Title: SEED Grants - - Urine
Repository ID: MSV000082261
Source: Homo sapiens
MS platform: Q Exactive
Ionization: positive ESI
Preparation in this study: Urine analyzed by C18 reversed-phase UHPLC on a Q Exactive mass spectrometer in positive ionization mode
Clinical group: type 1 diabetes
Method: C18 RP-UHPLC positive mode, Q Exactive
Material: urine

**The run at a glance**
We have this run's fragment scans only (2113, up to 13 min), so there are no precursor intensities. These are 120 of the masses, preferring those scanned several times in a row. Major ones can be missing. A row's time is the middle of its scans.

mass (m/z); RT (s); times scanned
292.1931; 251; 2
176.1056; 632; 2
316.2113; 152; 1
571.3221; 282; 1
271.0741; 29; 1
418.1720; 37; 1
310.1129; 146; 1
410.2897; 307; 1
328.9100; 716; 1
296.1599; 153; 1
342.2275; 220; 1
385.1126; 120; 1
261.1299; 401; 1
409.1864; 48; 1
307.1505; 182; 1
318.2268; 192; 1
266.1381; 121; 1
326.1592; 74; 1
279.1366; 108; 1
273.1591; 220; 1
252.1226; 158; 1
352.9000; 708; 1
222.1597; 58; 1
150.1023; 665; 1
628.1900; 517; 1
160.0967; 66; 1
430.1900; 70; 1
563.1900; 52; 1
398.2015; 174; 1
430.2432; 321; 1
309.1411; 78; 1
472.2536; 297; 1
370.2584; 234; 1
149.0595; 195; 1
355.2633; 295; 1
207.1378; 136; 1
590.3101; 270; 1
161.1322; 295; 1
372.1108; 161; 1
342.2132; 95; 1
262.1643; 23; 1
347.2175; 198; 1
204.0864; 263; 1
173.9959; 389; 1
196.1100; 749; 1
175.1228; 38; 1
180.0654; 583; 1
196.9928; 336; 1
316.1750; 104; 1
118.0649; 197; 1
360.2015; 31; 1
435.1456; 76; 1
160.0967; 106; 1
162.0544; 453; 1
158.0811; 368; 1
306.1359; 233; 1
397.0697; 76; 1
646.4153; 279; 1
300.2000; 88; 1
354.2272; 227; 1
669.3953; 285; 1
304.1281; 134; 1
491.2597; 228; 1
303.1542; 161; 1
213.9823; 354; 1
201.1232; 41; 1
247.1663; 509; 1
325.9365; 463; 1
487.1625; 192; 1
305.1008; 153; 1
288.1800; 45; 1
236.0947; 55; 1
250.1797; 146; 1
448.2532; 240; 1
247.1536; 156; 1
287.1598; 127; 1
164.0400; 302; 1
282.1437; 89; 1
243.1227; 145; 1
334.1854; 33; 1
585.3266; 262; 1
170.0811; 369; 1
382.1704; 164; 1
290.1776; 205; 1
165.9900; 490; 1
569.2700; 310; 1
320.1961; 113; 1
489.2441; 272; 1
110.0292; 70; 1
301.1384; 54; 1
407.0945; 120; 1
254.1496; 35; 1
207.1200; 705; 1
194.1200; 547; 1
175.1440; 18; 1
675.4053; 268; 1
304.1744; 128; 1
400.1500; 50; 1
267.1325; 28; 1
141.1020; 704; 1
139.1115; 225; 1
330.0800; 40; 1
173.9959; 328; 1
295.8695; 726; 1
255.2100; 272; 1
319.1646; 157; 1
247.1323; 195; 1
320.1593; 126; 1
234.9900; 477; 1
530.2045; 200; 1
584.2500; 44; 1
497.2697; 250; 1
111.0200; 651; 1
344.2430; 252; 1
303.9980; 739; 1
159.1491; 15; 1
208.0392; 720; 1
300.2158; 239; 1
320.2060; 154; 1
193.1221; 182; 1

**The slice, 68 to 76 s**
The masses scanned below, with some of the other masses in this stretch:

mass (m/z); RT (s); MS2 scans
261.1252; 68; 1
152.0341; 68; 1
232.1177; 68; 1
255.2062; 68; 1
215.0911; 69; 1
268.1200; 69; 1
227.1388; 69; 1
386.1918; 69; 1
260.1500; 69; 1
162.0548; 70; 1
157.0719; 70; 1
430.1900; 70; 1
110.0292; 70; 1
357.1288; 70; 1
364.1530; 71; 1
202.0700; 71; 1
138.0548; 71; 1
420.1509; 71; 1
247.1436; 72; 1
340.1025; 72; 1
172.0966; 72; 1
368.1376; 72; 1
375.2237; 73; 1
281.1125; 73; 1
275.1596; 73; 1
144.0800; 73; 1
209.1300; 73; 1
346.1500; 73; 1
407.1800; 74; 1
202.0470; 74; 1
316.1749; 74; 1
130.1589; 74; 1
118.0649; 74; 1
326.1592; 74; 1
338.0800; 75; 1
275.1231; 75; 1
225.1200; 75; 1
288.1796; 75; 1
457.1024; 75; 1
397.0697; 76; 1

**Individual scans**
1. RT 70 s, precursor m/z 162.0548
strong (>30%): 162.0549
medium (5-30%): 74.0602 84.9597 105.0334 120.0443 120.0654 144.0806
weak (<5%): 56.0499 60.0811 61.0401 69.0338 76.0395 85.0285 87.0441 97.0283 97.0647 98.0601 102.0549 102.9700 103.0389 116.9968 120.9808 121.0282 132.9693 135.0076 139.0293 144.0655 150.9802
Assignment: Composition C9H8NO2+; not identified further.

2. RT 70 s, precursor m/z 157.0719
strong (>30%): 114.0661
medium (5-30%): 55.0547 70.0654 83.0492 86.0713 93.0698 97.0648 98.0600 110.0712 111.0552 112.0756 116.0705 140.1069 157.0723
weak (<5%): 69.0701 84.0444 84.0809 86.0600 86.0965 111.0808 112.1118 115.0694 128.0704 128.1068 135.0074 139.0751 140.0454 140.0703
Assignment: Composition C5H9N4O2+; not identified further.
Peak assignments:
- m/z 70.0654 C4H8N+ (CHN3O2 lost)
- m/z 86.0713 C3H8N3+ (C2HNO2 lost)
- m/z 114.0661 C4H8N3O+ (HNCO lost)
- m/z 140.0454 C5H6N3O2+ (NH3 lost)
- m/z 157.0723 C5H9N4O2+ (precursor)

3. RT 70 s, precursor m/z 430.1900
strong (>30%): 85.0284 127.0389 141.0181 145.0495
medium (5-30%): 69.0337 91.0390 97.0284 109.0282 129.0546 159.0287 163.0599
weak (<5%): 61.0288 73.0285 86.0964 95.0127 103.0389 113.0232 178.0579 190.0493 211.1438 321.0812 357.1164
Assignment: Small ions: 159.0287 C6H7O5+, 145.0495 C6H9O4+, 141.0181 C6H5O4+, 129.0546 C6H9O3+, 127.0389 C6H7O3+, 109.0282 C6H5O2+, 97.0284 C5H5O2+, 91.0390 C3H7O3+, 85.0284 C4H5O2+, 69.0337 C4H5O+.

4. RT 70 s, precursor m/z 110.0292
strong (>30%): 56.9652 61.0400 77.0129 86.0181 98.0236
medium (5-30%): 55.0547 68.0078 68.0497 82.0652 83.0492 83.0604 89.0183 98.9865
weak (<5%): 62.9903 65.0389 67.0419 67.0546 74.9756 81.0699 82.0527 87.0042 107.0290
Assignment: No annotation.

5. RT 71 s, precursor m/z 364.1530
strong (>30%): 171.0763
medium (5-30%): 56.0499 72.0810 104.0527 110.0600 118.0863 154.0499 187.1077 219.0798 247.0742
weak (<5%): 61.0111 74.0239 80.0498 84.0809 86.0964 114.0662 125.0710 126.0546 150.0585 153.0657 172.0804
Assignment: [M+H]+ of C14H25N3O6S; a weak lead is Asp-Met-Val, CSCCC(NC(=O)C(N)CC(=O)O)C(=O)NC(C(=O)O)C(C)C or something close to it.
Peak assignments:
- m/z 56.0499 C3H6N+
- m/z 72.0810 C4H10N+
- m/z 104.0527 C4H10NS+
- m/z 110.0600 C6H8NO+
- m/z 118.0863 C5H12NO2+
- m/z 125.0710 C6H9N2O+
- m/z 126.0546 C6H8NO2+
- m/z 154.0499 C7H8NO3+
- m/z 171.0763 C7H11N2O3+
- m/z 187.1077 C8H15N2O3+
- m/z 219.0798 C8H15N2O3S+
- m/z 247.0742 C9H15N2O4S+
Candidates for C14H25N3O6S [M+H]+, with the chance of each:
- Asp-Met-Val, CSCCC(NC(=O)C(N)CC(=O)O)C(=O)NC(C(=O)O)C(C)C (15%)
- something else (85%)

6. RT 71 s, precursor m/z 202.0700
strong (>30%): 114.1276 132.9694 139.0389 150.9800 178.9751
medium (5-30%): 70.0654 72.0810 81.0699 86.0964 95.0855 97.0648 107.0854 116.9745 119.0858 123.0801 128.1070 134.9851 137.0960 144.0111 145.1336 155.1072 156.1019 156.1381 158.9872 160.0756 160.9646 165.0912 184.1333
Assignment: Ion formula probably C8H12NO5+. Another ion of the same compound would help confirm this. Much of the strong signal is not assigned to this ion.

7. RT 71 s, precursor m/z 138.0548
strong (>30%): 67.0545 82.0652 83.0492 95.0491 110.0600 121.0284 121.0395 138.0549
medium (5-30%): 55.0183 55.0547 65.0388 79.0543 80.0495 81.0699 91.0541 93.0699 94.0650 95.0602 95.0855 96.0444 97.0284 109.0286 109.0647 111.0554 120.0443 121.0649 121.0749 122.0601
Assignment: Composition C7H8NO2+; not identified further.
Peak assignments:
- m/z 55.0183 C3H3O+ (C4H5NO lost)
- m/z 55.0547 C4H7+ (C3HNO2 lost)
- m/z 65.0388 C5H5+ (C2H3NO2 lost)
- m/z 67.0545 C5H7+ (C2HNO2 lost)
- m/z 79.0543 C6H7+ (CHNO2 lost)
- m/z 80.0495 C5H6N+ (C2H2O2 lost)
- m/z 82.0652 C5H8N+ (C2O2 lost)
- m/z 83.0492 C5H7O+ (C2HNO lost)
- m/z 94.0650 C6H8N+ (CO2 lost)
- m/z 95.0491 C6H7O+ (HNCO lost)
- m/z 96.0444 C5H6NO+ (C2H2O lost)
- m/z 97.0284 C5H5O2+ (C2H3N lost)
- m/z 109.0286 C6H5O2+ (CH3N lost)
- m/z 110.0600 C6H8NO+ (CO lost)
- m/z 120.0443 C7H6NO+ (H2O lost)
- m/z 121.0284 C7H5O2+ (NH3 lost)
- m/z 138.0549 C7H8NO2+ (precursor)

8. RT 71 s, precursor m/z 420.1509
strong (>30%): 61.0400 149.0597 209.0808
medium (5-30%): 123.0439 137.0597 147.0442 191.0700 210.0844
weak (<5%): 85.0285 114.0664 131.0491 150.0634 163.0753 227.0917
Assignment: Likely formula C17H22O11 ([M+NH4]+, ion C17H26NO11+).
Peak assignments:
- m/z 123.0439 C7H7O2+
- m/z 131.0491 C9H7O+
- m/z 137.0597 C8H9O2+
- m/z 147.0442 C9H7O2+
- m/z 149.0597 C9H9O2+
- m/z 163.0753 C10H11O2+
- m/z 191.0700 C11H11O3+
- m/z 209.0808 C11H13O4+
Candidates for C17H22O11 [M+NH4]+, with the chance of each:
- O=C(CCC(O)Cc1ccc(O)c(O)c1)OC1OC(C(=O)O)C(O)C(O)C1O (18%)
- O=C(CCC(O)Cc1cc(O)cc(O)c1)OC1OC(C(=O)O)C(O)C(O)C1O (4%)
- something else (78%)

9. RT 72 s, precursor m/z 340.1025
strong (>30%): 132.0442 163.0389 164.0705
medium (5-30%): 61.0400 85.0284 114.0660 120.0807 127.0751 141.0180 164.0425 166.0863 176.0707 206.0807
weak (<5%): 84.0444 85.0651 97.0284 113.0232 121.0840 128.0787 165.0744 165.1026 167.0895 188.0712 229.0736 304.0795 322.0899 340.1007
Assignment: Likely formula C15H17NO8 ([M+H]+, ion C15H18NO8+).
Peak assignments:
- m/z 85.0284 C4H5O2+
- m/z 120.0807 C8H10N+
- m/z 127.0751 C7H11O2+
- m/z 132.0442 C8H6NO+
- m/z 141.0180 C6H5O4+
- m/z 163.0389 C9H7O3+
- m/z 164.0705 C9H10NO2+
- m/z 166.0863 C9H12NO2+
- m/z 176.0707 C10H10NO2+
- m/z 206.0807 C11H12NO3+
- m/z 340.1007 C15H18NO8+ (precursor)

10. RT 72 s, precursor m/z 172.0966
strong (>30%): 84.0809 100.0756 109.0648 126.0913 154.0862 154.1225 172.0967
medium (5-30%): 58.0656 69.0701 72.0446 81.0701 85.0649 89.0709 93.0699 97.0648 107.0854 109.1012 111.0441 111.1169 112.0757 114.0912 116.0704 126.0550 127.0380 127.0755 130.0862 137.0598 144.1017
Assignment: Likely formula C8H13NO3 ([M+H]+, ion C8H14NO3+).
Peak assignments:
- m/z 58.0656 C3H8N+
- m/z 69.0701 C5H9+
- m/z 72.0446 C3H6NO+
- m/z 81.0701 C6H9+ (C2H5NO3 lost)
- m/z 84.0809 C5H10N+ (C3H4O3 lost)
- m/z 85.0649 C5H9O+ (C3H5NO2 lost)
- m/z 93.0699 C7H9+ (CH5NO3 lost)
- m/z 97.0648 C6H9O+ (C2H5NO2 lost)
- m/z 100.0756 C5H10NO+ (C3H4O2 lost)
- m/z 109.0648 C7H9O+ (CH5NO2 lost)
- m/z 111.0441 C6H7O2+ (C2H7NO lost)
- m/z 112.0757 C6H10NO+ (C2H4O2 lost)
- m/z 114.0912 C6H12NO+ (C2H2O2 lost)
- m/z 116.0704 C5H10NO2+ (C3H4O lost)
- m/z 126.0550 C6H8NO2+ (C2H6O lost)
- m/z 126.0913 C7H12NO+ (CH2O2 lost)
- m/z 127.0380 C6H7O3+ (C2H7N lost)
- m/z 127.0755 C7H11O2+ (CH3NO lost)
- m/z 130.0862 C6H12NO2+ (C2H2O lost)
- m/z 137.0598 C8H9O2+ (H2O + NH3 lost)
- m/z 144.1017 C7H14NO2+ (CO lost)
- m/z 154.0862 C8H12NO2+ (H2O lost)
- m/z 172.0967 C8H14NO3+ (precursor)

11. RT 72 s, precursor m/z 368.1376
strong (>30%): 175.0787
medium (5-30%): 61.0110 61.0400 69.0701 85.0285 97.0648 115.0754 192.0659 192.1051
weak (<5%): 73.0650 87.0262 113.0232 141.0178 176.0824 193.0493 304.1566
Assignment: Precursor loses C6H8O6 to 192.1051. Small ions: 115.0754 C6H11O2+, 97.0648 C6H9O+, 85.0285 C4H5O2+, 69.0701 C5H9+. Formula candidates: C14H26NO8S+, score 0.21.

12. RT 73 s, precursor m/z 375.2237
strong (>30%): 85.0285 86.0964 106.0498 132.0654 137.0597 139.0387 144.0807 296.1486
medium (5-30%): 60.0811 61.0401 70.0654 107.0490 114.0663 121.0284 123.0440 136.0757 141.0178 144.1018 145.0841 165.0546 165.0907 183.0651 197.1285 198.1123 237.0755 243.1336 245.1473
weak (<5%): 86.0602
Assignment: Small ions: 144.1018 C7H14NO2+, 144.0807 C10H10N+, 139.0387 C7H7O3+, 136.0757 C8H10NO+, 132.0654 C5H10NO3+, 123.0440 C7H7O2+, 114.0663 C4H8N3O+, 107.0490 C7H7O+, 106.0498 C3H8NO3+, 86.0964 C5H12N+, 85.0285 C4H5O2+, 70.0654 C4H8N+, 60.0811 C3H10N+. Formula candidates: C16H31N4O6+, score 0.47.

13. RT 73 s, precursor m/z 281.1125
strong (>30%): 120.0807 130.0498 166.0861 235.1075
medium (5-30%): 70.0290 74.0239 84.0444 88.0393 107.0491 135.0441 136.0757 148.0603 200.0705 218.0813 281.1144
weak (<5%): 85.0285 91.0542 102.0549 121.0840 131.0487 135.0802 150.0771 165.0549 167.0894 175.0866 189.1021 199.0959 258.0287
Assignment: Likely formula C13H16N2O5 ([M+H]+, ion C13H17N2O5+). Likely class: Carboxylic acids and derivatives.
Peak assignments:
- m/z 70.0290 C3H4NO+
- m/z 74.0239 C2H4NO2+
- m/z 84.0444 C4H6NO+
- m/z 85.0285 C4H5O2+
- m/z 88.0393 C3H6NO2+
- m/z 102.0549 C4H8NO2+
- m/z 107.0491 C7H7O+
- m/z 120.0807 C8H10N+
- m/z 130.0498 C5H8NO3+
- m/z 135.0441 C8H7O2+
- m/z 136.0757 C8H10NO+
- m/z 148.0603 C5H10NO4+
- m/z 166.0861 C9H12NO2+
- m/z 189.1021 C11H13N2O+ (C2H4O4 lost)
- m/z 200.0705 C12H10NO2+
- m/z 218.0813 C12H12NO3+ (CH5NO2 lost)
- m/z 235.1075 C12H15N2O3+ (CH2O2 lost)
- m/z 281.1144 C13H17N2O5+ (precursor)
Candidates for C13H16N2O5 [M+H]+, with the chance of each:
- 3-hydroxyphenylacetoylglutamine, NC(=O)CCC(NC(=O)Cc1cccc(O)c1)C(=O)O (10%)
- NC(=O)CCC(NC(=O)Cc1ccc(O)cc1)C(=O)O (in silico) (6%)
- something else (84%)

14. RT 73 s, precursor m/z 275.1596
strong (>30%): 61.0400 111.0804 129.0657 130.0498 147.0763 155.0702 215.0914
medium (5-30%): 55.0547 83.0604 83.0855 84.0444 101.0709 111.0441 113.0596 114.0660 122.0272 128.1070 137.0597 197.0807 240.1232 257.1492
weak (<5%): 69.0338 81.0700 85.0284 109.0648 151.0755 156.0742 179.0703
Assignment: Likely formula C12H22N2O5 ([M+H]+, ion C12H23N2O5+). Likely class: Carboxylic acids and derivatives.
Peak assignments:
- m/z 55.0547 C4H7+
- m/z 83.0604 C4H7N2+
- m/z 83.0855 C6H11+
- m/z 84.0444 C4H6NO+
- m/z 85.0284 C4H5O2+
- m/z 101.0709 C4H9N2O+
- m/z 111.0441 C6H7O2+
- m/z 111.0804 C7H11O+
- m/z 113.0596 C6H9O2+
- m/z 128.1070 C7H14NO+
- m/z 129.0657 C5H9N2O2+
- m/z 130.0498 C5H8NO3+
- m/z 137.0597 C8H9O2+
- m/z 147.0763 C5H11N2O3+
- m/z 155.0702 C8H11O3+
- m/z 197.0807 C10H13O4+
- m/z 215.0914 C10H15O5+ (C2H8N2 lost)
- m/z 240.1232 C12H18NO4+ (H2O + NH3 lost)
- m/z 257.1492 C12H21N2O4+ (H2O lost)
Candidates for C12H22N2O5 [M+H]+, with the chance of each:
- N(2)-(3-hydroxy-3-methylhexanoyl)-glutamine, CCCC(C)(O)CC(=O)NC(CCC(N)=O)C(=O)O (6%)
- 5-amino-2-(3-hydroxyheptanoylamino)-5-oxopentanoic acid, CCCCC(O)CC(=O)NC(CCC(N)=O)C(=O)O (in silico) (4%)
- something else (90%)

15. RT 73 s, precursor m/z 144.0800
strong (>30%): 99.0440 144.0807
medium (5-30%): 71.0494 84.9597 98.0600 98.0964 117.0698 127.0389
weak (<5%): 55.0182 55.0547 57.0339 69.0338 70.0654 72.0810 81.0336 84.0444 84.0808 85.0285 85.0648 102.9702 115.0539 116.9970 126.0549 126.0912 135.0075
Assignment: Ion formula probably C10H10N+. This scan alone may not settle the call.

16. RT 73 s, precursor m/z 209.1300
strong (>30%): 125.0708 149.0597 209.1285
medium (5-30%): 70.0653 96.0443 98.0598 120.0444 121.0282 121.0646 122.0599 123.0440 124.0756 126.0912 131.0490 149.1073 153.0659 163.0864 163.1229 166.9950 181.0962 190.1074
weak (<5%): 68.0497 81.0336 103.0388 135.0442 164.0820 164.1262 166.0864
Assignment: Ion formula probably C11H17N2O2+.
Peak assignments:
- m/z 68.0497 C4H6N+
- m/z 70.0653 C4H8N+
- m/z 81.0336 C5H5O+
- m/z 96.0443 C5H6NO+
- m/z 98.0598 C5H8NO+
- m/z 120.0444 C7H6NO+ (C4H11NO lost)
- m/z 121.0282 C7H5O2+ (C4H12N2 lost)
- m/z 121.0646 C8H9O+ (C3H8N2O lost)
- m/z 122.0599 C7H8NO+ (C4H9NO lost)
- m/z 123.0440 C7H7O2+ (C4H10N2 lost)
- m/z 124.0756 C7H10NO+ (C4H7NO lost)
- m/z 125.0708 C6H9N2O+ (C5H8O lost)
- m/z 126.0912 C7H12NO+ (C4H5NO lost)
- m/z 131.0490 C9H7O+
- m/z 135.0442 C8H7O2+ (C3H10N2 lost)
- m/z 149.0597 C9H9O2+ (C2H8N2 lost)
- m/z 149.1073 C9H13N2+ (C2H4O2 lost)
- m/z 153.0659 C7H9N2O2+ (C4H8 lost)
- m/z 163.0864 C9H11N2O+ (C2H6O lost)
- m/z 163.1229 C10H15N2+ (CH2O2 lost)
- m/z 166.0864 C9H12NO2+ (C2H5N lost)
- m/z 181.0962 C9H13N2O2+ (C2H4 lost)
- m/z 209.1285 C11H17N2O2+ (precursor)

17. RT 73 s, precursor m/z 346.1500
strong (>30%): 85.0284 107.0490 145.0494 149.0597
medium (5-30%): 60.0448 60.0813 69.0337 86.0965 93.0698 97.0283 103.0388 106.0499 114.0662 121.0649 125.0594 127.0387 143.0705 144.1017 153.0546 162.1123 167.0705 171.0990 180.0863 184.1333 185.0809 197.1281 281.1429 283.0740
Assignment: Composition C15H24NO8+; not identified further.
Peak assignments:
- m/z 69.0337 C4H5O+
- m/z 85.0284 C4H5O2+
- m/z 93.0698 C7H9+
- m/z 97.0283 C5H5O2+
- m/z 103.0388 C4H7O3+
- m/z 107.0490 C7H7O+
- m/z 121.0649 C8H9O+
- m/z 125.0594 C7H9O2+
- m/z 127.0387 C6H7O3+
- m/z 143.0705 C7H11O3+
- m/z 145.0494 C6H9O4+
- m/z 149.0597 C9H9O2+
- m/z 153.0546 C8H9O3+
- m/z 162.1123 C7H16NO3+
- m/z 167.0705 C9H11O3+
- m/z 180.0863 C6H14NO5+
- m/z 184.1333 C10H18NO2+
- m/z 185.0809 C9H13O4+

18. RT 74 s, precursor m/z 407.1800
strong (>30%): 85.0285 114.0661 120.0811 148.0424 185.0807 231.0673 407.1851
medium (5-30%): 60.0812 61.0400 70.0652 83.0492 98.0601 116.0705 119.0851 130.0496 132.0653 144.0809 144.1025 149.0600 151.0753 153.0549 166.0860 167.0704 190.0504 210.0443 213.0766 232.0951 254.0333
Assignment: Small ions: 167.0704 C9H11O3+, 153.0549 C8H9O3+, 144.0809 C10H10N+, 132.0653 C5H10NO3+, 130.0496 C5H8NO3+, 120.0811 C8H10N+, 119.0851 C9H11+, 116.0705 C5H10NO2+, 114.0661 C4H8N3O+, 98.0601 C5H8NO+, 85.0285 C4H5O2+, 83.0492 C5H7O+, 70.0652 C4H8N+, 60.0812 C3H10N+.

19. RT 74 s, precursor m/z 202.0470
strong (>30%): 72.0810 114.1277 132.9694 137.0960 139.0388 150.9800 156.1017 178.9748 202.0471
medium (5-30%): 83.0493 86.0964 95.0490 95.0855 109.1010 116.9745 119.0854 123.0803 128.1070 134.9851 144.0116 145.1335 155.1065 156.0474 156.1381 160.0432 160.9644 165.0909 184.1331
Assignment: Ion formula probably C9H9NNaO3+. Another ion of the same compound would help confirm this. Much of the strong signal is not assigned to this ion.

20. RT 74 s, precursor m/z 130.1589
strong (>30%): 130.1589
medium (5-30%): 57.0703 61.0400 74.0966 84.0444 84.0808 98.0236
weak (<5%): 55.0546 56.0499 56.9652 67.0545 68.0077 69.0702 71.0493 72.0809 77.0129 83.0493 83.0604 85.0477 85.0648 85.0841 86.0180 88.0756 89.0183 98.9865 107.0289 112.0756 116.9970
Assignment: Composition C8H20N+; not identified further.

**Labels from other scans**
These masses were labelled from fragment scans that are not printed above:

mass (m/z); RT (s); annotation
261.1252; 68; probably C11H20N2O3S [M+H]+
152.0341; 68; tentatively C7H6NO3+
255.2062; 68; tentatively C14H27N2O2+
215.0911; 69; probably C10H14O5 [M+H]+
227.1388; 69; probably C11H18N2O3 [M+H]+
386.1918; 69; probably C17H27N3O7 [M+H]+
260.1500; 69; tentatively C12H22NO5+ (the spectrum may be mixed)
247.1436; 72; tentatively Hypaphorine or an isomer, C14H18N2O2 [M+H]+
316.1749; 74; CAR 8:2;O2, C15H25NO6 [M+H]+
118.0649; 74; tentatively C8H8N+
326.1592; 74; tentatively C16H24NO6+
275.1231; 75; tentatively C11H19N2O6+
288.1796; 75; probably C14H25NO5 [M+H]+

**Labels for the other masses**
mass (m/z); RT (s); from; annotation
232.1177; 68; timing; probably [M+NH4]+ of the molecule that gives 215.0911 (C10H14O5)
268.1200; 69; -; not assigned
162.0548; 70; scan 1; probably C9H8NO2+
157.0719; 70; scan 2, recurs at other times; C5H9N4O2+ (perhaps background, or a peak's tail)
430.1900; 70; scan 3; not assigned
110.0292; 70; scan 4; not assigned
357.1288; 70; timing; probably [M+NH4]+ of the molecule that gives 340.1025 (C15H17NO8)
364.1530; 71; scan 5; tentatively Asp-Met-Val or an isomer, C14H25N3O6S [M+H]+
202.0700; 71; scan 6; tentatively C8H12NO5+ (the spectrum may be mixed)
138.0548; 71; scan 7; C7H8NO2+
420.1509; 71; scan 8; probably C17H22O11 [M+NH4]+
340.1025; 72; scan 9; probably C15H17NO8 [M+H]+
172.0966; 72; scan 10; probably C8H13NO3 [M+H]+
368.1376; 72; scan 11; not assigned
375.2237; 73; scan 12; not assigned
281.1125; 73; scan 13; probably C13H16N2O5 [M+H]+
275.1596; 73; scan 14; probably C12H22N2O5 [M+H]+
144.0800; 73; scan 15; tentatively C10H10N+
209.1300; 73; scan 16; tentatively C11H17N2O2+
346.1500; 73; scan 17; C15H24NO8+
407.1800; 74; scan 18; not assigned
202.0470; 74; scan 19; tentatively C9H9NNaO3+ (the spectrum may be mixed)
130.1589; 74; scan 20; probably C8H20N+
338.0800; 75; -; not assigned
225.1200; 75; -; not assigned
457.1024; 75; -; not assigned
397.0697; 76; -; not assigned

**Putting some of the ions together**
- At 69 s, 2 masses probably come from one molecule, C10H14O5: 215.0911 [M+H]+ and 232.1177 [M+NH4]+.
- At 72 s, 2 masses probably come from one molecule, C15H17NO8: 340.1025 [M+H]+ and 357.1288 [M+NH4]+.